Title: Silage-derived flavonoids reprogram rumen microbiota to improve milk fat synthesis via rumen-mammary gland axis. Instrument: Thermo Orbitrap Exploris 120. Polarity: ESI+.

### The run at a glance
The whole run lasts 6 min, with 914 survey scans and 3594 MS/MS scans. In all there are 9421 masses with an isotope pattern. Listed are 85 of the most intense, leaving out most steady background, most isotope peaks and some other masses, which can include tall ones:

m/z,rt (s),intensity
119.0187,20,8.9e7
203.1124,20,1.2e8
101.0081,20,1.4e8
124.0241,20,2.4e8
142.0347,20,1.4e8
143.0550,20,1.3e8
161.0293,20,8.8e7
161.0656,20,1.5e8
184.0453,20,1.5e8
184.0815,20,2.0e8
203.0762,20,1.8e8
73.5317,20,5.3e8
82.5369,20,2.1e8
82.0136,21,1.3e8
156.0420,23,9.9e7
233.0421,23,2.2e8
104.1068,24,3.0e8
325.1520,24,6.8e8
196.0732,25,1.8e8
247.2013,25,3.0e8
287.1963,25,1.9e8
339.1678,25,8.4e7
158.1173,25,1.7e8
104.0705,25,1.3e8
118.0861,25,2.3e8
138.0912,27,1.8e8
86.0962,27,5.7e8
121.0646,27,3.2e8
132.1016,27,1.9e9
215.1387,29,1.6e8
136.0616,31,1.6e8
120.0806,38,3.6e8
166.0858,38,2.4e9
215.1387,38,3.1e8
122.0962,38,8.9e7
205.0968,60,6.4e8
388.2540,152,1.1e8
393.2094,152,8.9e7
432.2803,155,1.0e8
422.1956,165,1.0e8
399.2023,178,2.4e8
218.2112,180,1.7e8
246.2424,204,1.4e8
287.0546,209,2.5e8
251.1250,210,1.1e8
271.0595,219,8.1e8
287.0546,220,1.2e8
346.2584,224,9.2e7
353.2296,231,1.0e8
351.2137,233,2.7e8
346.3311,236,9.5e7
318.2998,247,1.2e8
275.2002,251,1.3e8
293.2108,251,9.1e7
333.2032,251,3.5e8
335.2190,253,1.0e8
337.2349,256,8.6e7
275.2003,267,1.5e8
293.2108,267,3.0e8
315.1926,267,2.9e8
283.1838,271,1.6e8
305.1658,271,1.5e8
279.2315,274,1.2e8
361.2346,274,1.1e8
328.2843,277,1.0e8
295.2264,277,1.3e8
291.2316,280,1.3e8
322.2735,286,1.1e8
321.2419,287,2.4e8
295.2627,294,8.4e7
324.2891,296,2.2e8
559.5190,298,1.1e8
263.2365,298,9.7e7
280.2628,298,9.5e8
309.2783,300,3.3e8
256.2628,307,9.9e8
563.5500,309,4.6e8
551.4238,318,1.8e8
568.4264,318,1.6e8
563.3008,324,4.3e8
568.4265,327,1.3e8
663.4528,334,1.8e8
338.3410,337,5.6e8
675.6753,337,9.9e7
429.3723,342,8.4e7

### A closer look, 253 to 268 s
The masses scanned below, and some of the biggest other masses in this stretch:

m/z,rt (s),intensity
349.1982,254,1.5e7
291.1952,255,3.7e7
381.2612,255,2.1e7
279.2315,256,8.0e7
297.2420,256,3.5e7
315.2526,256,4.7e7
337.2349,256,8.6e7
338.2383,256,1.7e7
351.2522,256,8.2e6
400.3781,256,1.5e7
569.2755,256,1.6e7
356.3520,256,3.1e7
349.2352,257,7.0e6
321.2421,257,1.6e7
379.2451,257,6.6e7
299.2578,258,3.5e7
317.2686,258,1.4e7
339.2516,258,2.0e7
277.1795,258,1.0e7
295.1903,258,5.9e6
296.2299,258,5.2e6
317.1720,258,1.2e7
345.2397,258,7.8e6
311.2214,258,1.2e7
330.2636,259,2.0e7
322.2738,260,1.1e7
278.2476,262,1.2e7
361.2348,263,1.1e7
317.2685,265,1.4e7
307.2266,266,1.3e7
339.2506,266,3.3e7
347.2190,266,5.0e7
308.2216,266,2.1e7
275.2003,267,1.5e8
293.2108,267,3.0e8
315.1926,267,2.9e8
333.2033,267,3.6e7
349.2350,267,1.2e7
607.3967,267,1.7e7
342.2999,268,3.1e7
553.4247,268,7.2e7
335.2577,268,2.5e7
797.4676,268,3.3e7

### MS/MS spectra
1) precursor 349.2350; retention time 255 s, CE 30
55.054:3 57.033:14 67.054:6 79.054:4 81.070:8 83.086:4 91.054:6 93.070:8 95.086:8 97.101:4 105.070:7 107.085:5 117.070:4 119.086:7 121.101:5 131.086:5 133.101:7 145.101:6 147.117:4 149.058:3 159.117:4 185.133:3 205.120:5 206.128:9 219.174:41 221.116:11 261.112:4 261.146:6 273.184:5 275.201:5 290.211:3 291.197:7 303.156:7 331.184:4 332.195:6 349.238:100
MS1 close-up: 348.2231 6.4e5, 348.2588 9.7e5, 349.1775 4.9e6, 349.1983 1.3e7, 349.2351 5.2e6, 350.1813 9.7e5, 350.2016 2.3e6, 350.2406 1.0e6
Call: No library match. No confident formula. Small ions: 147.117 C11H15+, 145.101 C11H13+, 133.101 C10H13+, 131.086 C10H11+, 121.101 C9H13+, 119.086 C9H11+, 117.070 C9H9+, 107.085 C8H11+, 105.070 C8H9+, 97.101 C7H13+, 95.086 C7H11+, 93.070 C7H9+, 91.054 C7H7+, 83.086 C6H11+, 81.070 C6H9+, 79.054 C6H7+, 67.054 C5H7+, 57.033 C3H5O+, 55.054 C4H7+. The spectrum may be mixed.

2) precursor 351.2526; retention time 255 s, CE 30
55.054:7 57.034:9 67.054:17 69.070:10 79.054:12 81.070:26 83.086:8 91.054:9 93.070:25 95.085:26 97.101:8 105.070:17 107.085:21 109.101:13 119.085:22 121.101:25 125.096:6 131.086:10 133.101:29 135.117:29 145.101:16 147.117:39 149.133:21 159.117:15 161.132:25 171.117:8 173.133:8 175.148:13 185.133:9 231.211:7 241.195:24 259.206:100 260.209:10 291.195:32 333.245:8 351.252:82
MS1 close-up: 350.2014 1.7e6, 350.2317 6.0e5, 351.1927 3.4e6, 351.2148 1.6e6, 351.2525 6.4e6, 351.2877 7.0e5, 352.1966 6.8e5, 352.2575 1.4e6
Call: The ion is C21H35O4+.
Peak assignments:
- 351.252: C21H35O4+ precursor
- 291.195: C18H27O3+ (loss of C3H8O)
- 259.206: C18H27O+ (loss of C3H8O3)
- 241.195: C18H25+
- 231.211: C17H27+
- 185.133: C14H17+
- 175.148: C13H19+
- 173.133: C13H17+
- 171.117: C13H15+
- 161.132: C12H17+
- 159.117: C12H15+
- 149.133: C11H17+
- 147.117: C11H15+
- 145.101: C11H13+
- 135.117: C10H15+
- 133.101: C10H13+
- 131.086: C10H11+
- 125.096: C8H13O+
- 121.101: C9H13+
- 119.085: C9H11+
- 109.101: C8H13+
- 107.085: C8H11+
- 105.070: C8H9+
- 97.101: C7H13+
- 95.085: C7H11+
- 93.070: C7H9+
- 91.054: C7H7+
- 83.086: C6H11+
- 81.070: C6H9+
- 79.054: C6H7+
- 69.070: C5H9+
- 67.054: C5H7+
- 57.034: C3H5O+
- 55.054: C4H7+

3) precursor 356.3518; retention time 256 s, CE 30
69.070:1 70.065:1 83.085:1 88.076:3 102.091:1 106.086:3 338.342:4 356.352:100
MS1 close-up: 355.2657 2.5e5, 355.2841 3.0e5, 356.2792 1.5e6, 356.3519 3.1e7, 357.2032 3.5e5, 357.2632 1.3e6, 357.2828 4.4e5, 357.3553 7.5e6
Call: The ion is C22H46NO2+.
Peak assignments:
- 356.352: C22H46NO2+ precursor
- 338.342: C22H44NO+ (loss of H2O)
- 106.086: C4H12NO2+
- 102.091: C5H12NO+
- 88.076: C4H10NO+
- 83.085: C6H11+
- 70.065: C4H8N+
- 69.070: C5H9+

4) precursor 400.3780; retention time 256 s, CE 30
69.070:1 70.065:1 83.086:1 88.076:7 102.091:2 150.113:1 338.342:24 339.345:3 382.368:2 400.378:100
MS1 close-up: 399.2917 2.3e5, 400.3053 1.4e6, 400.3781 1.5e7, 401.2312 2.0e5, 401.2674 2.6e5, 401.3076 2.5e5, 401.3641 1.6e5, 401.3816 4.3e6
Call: Tentatively CCCCCCCCC=CCCCCCCCCN(CCO)CCOCCO or a related isomer (C24H49NO3, [M+H]+).
Peak assignments:
- 400.378: C24H50NO3+ precursor
- 382.368: C24H48NO2+ (loss of H2O)
- 338.342: C22H44NO+ (loss of C2H6O2)
- 102.091: C5H12NO+
- 88.076: C4H10NO+

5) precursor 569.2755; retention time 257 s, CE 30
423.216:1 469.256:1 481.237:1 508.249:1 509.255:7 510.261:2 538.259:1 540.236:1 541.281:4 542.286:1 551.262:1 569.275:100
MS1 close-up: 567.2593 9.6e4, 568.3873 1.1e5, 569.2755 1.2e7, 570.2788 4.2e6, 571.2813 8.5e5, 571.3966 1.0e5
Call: C33H37N4O5+; most likely C33H36N4O5 as [M+H]+. No structure assigned. Likely class: Tetrapyrroles and derivatives.
Peak assignments:
- 569.275: C33H37N4O5+ precursor
- 541.281: C32H37N4O4+ (loss of CO)
- 538.259: C32H34N4O4+•
- 509.255: C31H33N4O3+ (loss of C2H4O2)
- 423.216: C26H31O5+
Chance of each structure for C33H36N4O5 [M+H]+:
- C=CC1C2=Cc3[nH]c(c(CCC(=O)O)c3C)C=c3[nH]c(c(C)c3CCC(=O)O)=Cc3[nH]c(c(=CO)c3C)=CC(=C1C)N2 0.36
- C=Cc1c2[nH]c(c1C)C=c1[nH]c(c(CCC(=O)O)c1C)=Cc1[nH]c(c(C)c1CCC(=O)O)C=c1[nH]c(c(C)c1CO)=C2 0.09
- other 0.55

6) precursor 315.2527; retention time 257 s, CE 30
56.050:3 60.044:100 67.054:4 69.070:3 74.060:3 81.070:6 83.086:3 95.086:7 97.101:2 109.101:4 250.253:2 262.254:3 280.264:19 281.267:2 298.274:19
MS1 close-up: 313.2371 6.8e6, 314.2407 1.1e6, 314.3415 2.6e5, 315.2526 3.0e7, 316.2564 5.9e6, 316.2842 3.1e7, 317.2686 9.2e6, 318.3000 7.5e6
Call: Tentative composition C18H35O4+. This ion alone may not settle the call. Some main peaks are unassigned, so the spectrum may be mixed.

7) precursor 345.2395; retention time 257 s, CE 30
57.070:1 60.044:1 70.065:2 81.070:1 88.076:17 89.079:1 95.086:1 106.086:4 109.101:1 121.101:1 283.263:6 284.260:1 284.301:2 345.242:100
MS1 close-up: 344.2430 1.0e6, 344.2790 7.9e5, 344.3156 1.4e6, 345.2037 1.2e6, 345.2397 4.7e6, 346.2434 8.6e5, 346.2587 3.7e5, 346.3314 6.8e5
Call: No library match. No confident formula. Small ions: 106.086 C4H12NO2+, 95.086 C7H11+, 88.076 C4H10NO+, 70.065 C4H8N+, 60.044 C2H6NO+.

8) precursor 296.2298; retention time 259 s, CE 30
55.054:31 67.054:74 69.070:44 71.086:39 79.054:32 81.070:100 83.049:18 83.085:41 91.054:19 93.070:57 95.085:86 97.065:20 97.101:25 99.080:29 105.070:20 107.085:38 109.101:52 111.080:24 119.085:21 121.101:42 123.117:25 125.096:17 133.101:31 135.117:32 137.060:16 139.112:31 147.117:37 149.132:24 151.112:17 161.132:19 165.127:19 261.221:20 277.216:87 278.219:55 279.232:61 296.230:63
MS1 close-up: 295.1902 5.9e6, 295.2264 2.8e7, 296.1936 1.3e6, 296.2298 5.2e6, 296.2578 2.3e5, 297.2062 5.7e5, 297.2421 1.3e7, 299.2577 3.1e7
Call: The ion is C18H31O3+. The selected precursor is its M+1 isotope peak.

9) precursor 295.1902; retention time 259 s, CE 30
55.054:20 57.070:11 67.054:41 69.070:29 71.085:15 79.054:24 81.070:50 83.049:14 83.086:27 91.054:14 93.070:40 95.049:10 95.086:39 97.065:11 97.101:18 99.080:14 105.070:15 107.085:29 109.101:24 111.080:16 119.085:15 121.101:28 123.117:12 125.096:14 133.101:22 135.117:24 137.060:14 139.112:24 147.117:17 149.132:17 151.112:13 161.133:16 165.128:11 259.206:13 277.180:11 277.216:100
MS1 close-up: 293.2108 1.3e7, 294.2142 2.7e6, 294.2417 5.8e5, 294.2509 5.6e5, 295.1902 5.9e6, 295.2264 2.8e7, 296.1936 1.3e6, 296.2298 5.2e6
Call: The ion is C17H27O4+. The spectrum may be mixed.
Peak assignments:
- 277.180: C17H25O3+ (loss of H2O)
- 165.128: C11H17O+
- 161.133: C12H17+
- 151.112: C10H15O+
- 149.132: C11H17+
- 147.117: C11H15+
- 139.112: C9H15O+
- 137.060: C8H9O2+
- 135.117: C10H15+
- 133.101: C10H13+
- 125.096: C8H13O+
- 123.117: C9H15+
- 121.101: C9H13+
- 119.085: C9H11+
- 111.080: C7H11O+
- 109.101: C8H13+
- 107.085: C8H11+
- 105.070: C8H9+
- 99.080: C6H11O+
- 97.101: C7H13+
- 97.065: C6H9O+
- 95.086: C7H11+
- 95.049: C6H7O+
- 93.070: C7H9+
- 91.054: C7H7+
- 83.086: C6H11+
- 83.049: C5H7O+
- 81.070: C6H9+
- 79.054: C6H7+
- 71.085: C5H11+
- 69.070: C5H9+
- 67.054: C5H7+
- 57.070: C4H9+
- 55.054: C4H7+

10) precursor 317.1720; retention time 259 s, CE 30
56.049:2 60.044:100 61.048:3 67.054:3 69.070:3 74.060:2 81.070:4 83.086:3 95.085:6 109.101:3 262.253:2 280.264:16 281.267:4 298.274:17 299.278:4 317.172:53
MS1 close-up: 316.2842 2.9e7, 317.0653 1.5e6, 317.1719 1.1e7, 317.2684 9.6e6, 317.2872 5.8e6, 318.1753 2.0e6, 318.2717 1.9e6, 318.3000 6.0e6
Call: The ion is C17H26NaO4+. This ion alone may not settle the call. The spectrum may be mixed.

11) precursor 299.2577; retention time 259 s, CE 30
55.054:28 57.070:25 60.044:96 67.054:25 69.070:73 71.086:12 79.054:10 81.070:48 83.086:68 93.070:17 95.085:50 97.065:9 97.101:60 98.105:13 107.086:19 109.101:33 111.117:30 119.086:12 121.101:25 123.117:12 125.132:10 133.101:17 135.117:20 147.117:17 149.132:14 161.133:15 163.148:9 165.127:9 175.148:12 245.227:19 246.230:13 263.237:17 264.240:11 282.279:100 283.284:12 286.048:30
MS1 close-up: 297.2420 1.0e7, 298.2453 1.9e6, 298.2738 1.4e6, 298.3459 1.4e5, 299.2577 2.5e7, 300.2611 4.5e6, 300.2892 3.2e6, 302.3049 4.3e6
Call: The ion is C18H35O3+.
Peak assignments:
- 263.237: C18H31O+ (loss of 2 H2O)
- 245.227: C18H29+ (loss of 3 H2O)
- 163.148: C12H19+
- 161.133: C12H17+
- 149.132: C11H17+
- 147.117: C11H15+
- 135.117: C10H15+
- 133.101: C10H13+
- 125.132: C9H17+
- 123.117: C9H15+
- 121.101: C9H13+
- 119.086: C9H11+
- 111.117: C8H15+
- 109.101: C8H13+
- 107.086: C8H11+
- 97.101: C7H13+
- 97.065: C6H9O+
- 95.085: C7H11+
- 93.070: C7H9+
- 83.086: C6H11+
- 81.070: C6H9+
- 79.054: C6H7+
- 71.086: C5H11+
- 69.070: C5H9+
- 67.054: C5H7+
- 57.070: C4H9+
- 55.054: C4H7+

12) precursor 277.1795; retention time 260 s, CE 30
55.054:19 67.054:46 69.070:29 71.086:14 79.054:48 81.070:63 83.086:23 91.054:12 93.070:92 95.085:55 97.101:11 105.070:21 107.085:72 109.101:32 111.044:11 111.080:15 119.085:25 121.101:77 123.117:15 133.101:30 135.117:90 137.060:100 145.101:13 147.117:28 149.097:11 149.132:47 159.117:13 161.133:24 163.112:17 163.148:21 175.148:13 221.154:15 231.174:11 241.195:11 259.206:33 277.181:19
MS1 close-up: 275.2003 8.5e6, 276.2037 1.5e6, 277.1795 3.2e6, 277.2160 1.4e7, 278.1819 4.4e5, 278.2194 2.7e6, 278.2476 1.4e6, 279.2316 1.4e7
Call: The ion is C17H25O3+.
Peak assignments:
- 277.181: C17H25O3+ precursor
- 231.174: C16H23O+ (loss of CH2O2)
- 221.154: C14H21O2+ (loss of C3H4O)
- 175.148: C13H19+
- 163.148: C12H19+
- 163.112: C11H15O+
- 161.133: C12H17+
- 159.117: C12H15+
- 149.132: C11H17+
- 149.097: C10H13O+
- 147.117: C11H15+
- 145.101: C11H13+
- 137.060: C8H9O2+
- 135.117: C10H15+
- 133.101: C10H13+
- 123.117: C9H15+
- 121.101: C9H13+
- 119.085: C9H11+
- 111.080: C7H11O+
- 111.044: C6H7O2+
- 109.101: C8H13+
- 107.085: C8H11+
- 105.070: C8H9+
- 97.101: C7H13+
- 95.085: C7H11+
- 93.070: C7H9+
- 91.054: C7H7+
- 83.086: C6H11+
- 81.070: C6H9+
- 79.054: C6H7+
- 71.086: C5H11+
- 69.070: C5H9+
- 67.054: C5H7+
- 55.054: C4H7+

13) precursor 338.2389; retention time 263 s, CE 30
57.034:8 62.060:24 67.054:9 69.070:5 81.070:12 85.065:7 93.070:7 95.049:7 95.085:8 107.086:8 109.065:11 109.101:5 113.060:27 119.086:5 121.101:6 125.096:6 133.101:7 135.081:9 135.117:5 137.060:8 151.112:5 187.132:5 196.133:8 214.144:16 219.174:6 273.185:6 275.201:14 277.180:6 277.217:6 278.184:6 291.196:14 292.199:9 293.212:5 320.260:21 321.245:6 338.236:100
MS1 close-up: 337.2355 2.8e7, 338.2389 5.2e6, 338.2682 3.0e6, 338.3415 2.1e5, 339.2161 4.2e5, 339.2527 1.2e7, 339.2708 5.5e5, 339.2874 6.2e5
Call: Tentative composition C20H33O4+. The selected precursor is its M+1 isotope peak.

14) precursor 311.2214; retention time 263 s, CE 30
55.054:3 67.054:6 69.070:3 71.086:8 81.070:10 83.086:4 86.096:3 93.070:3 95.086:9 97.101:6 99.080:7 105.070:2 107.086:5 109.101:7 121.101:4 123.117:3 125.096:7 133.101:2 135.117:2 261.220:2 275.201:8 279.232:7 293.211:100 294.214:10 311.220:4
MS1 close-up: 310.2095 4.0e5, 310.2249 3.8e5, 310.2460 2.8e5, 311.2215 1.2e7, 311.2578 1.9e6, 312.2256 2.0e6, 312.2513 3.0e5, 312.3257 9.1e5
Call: The ion is C18H31O4+.
Peak assignments:
- 311.220: C18H31O4+ precursor
- 293.211: C18H29O3+ (loss of H2O)
- 275.201: C18H27O2+ (loss of 2 H2O)
- 125.096: C8H13O+
- 109.101: C8H13+
- 107.086: C8H11+
- 99.080: C6H11O+
- 97.101: C7H13+
- 95.086: C7H11+
- 83.086: C6H11+
- 81.070: C6H9+
- 71.086: C5H11+
- 67.054: C5H7+

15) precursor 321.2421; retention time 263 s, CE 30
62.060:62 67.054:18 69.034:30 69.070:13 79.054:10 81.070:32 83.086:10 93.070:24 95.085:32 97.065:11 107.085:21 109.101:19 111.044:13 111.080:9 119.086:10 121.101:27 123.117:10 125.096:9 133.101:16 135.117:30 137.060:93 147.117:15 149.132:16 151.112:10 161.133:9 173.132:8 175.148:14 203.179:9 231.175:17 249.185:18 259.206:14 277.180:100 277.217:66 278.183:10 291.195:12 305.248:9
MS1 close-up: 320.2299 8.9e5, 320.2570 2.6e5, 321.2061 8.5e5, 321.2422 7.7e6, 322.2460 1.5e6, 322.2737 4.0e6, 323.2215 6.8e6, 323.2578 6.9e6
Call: The ion is C20H33O3+.
Peak assignments:
- 291.195: C18H27O3+ (loss of C2H6)
- 277.217: C18H29O2+ (loss of C2H4O)
- 277.180: C17H25O3+ (loss of C3H8)
- 259.206: C18H27O+ (loss of C2H6O2)
- 249.185: C16H25O2+ (loss of C4H8O)
- 203.179: C15H23+
- 175.148: C13H19+
- 173.132: C13H17+
- 161.133: C12H17+
- 151.112: C10H15O+
- 149.132: C11H17+
- 147.117: C11H15+
- 137.060: C8H9O2+
- 135.117: C10H15+
- 133.101: C10H13+
- 125.096: C8H13O+
- 123.117: C9H15+
- 121.101: C9H13+
- 119.086: C9H11+
- 111.080: C7H11O+
- 111.044: C6H7O2+
- 109.101: C8H13+
- 107.085: C8H11+
- 97.065: C6H9O+
- 95.085: C7H11+
- 93.070: C7H9+
- 83.086: C6H11+
- 81.070: C6H9+
- 79.054: C6H7+
- 69.070: C5H9+
- 69.034: C4H5O+
- 67.054: C5H7+

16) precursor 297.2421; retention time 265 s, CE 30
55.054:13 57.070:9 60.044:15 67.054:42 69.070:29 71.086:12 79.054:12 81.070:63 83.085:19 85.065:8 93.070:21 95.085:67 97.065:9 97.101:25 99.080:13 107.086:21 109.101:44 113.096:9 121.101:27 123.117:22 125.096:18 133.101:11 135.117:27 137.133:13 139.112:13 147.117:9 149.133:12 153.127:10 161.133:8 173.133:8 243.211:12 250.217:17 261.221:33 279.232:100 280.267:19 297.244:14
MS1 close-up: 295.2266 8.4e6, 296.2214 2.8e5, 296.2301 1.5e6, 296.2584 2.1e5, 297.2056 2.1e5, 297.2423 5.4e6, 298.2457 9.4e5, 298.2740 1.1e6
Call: The ion is C18H33O3+.
Peak assignments:
- 297.244: C18H33O3+ precursor
- 279.232: C18H31O2+ (loss of H2O)
- 261.221: C18H29O+ (loss of 2 H2O)
- 243.211: C18H27+ (loss of 3 H2O)
- 161.133: C12H17+
- 153.127: C10H17O+
- 149.133: C11H17+
- 147.117: C11H15+
- 139.112: C9H15O+
- 137.133: C10H17+
- 135.117: C10H15+
- 133.101: C10H13+
- 125.096: C8H13O+
- 123.117: C9H15+
- 121.101: C9H13+
- 113.096: C7H13O+
- 109.101: C8H13+
- 107.086: C8H11+
- 99.080: C6H11O+
- 97.101: C7H13+
- 97.065: C6H9O+
- 95.085: C7H11+
- 93.070: C7H9+
- 85.065: C5H9O+
- 83.085: C6H11+
- 81.070: C6H9+
- 79.054: C6H7+
- 71.086: C5H11+
- 69.070: C5H9+
- 67.054: C5H7+
- 57.070: C4H9+
- 55.054: C4H7+

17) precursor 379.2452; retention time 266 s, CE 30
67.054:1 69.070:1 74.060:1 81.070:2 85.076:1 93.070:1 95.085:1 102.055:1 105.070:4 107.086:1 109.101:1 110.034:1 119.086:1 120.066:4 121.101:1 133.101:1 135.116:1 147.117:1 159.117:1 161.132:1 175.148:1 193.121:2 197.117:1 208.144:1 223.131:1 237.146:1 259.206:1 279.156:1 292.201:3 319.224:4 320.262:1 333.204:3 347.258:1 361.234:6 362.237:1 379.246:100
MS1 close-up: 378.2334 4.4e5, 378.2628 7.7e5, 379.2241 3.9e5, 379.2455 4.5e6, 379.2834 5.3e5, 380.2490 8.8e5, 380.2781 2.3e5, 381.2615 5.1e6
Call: Tentative composition C20H36NaO5+. A better scan would help confirm this.
Peak assignments:
- 379.246: C20H36NaO5+ precursor
- 361.234: C20H34NaO4+ (loss of H2O)
- 333.204: C18H30NaO4+ (loss of C2H6O)
- 319.224: C18H32NaO3+ (loss of C2H4O2)
- 279.156: C14H24NaO4+
- 259.206: C18H27O+
- 237.146: C12H22NaO3+
- 197.117: C11H17O3+
- 193.121: C10H18NaO2+
- 175.148: C13H19+
- 161.132: C12H17+
- 159.117: C12H15+
- 147.117: C11H15+
- 135.116: C10H15+
- 133.101: C10H13+
- 121.101: C9H13+
- 119.086: C9H11+
- 109.101: C8H13+
- 107.086: C8H11+
- 105.070: C8H9+
- 95.085: C7H11+
- 93.070: C7H9+
- 81.070: C6H9+
- 69.070: C5H9+
- 67.054: C5H7+

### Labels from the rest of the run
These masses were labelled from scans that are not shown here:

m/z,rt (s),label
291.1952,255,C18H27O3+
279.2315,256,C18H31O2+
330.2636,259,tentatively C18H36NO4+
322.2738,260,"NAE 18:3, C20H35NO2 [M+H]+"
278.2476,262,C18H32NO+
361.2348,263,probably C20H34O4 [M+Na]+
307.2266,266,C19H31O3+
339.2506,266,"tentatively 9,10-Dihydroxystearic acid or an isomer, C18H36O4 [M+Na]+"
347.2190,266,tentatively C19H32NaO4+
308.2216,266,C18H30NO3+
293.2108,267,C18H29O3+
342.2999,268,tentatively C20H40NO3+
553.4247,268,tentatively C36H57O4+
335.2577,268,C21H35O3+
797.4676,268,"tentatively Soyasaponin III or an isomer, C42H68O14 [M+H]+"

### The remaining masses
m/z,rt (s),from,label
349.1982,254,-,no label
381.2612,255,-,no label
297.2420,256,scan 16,C18H33O3+
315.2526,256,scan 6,tentatively C18H35O4+ (the spectrum may be mixed)
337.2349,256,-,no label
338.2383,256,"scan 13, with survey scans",probably an isotope peak of 337.2349
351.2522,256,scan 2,C21H35O4+
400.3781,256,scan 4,"tentatively CCCCCCCCC=CCCCCCCCCN(CCO)CCOCCO or an isomer, C24H49NO3 [M+H]+, usually a lab contaminant"
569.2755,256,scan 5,probably C33H36N4O5 [M+H]+
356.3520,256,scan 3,C22H46NO2+
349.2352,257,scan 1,no label
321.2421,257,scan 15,C20H33O3+
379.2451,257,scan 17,tentatively C20H36NaO5+
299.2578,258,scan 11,C18H35O3+
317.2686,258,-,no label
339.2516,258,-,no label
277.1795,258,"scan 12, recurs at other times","C17H25O3+ (perhaps background, or a peak's tail)"
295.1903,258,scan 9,C17H27O4+ (the spectrum may be mixed)
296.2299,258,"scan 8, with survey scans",probably an isotope peak of 295.2265
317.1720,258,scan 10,probably C17H26NaO4+ (the spectrum may be mixed)
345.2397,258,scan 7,no label
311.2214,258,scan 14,C18H31O4+
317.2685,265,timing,"probably [M+H]+ of the molecule that gives 339.2506 (tentatively 9,10-Dihydroxystearic acid or an isomer)"
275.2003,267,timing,probably [M+H-H2O]+ of the molecule that gives 293.2108 (C18H28O3)
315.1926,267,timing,probably [M+Na]+ of the molecule that gives 293.2108 (C18H28O3)
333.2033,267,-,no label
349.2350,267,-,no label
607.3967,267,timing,probably [2M+Na]+ of the molecule that gives 293.2108 (C18H28O3)

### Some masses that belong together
- At 266 s, 2 masses probably come from one molecule, tentatively 9,10-Dihydroxystearic acid or an isomer (C18H36O4): 339.2506 [M+Na]+ and 317.2685 [M+H]+.
- At 267 s, 4 masses probably come from one molecule, C18H28O3: 293.2108 [M+H]+, 315.1926 [M+Na]+, 275.2003 [M+H-H2O]+ and 607.3967 [2M+Na]+.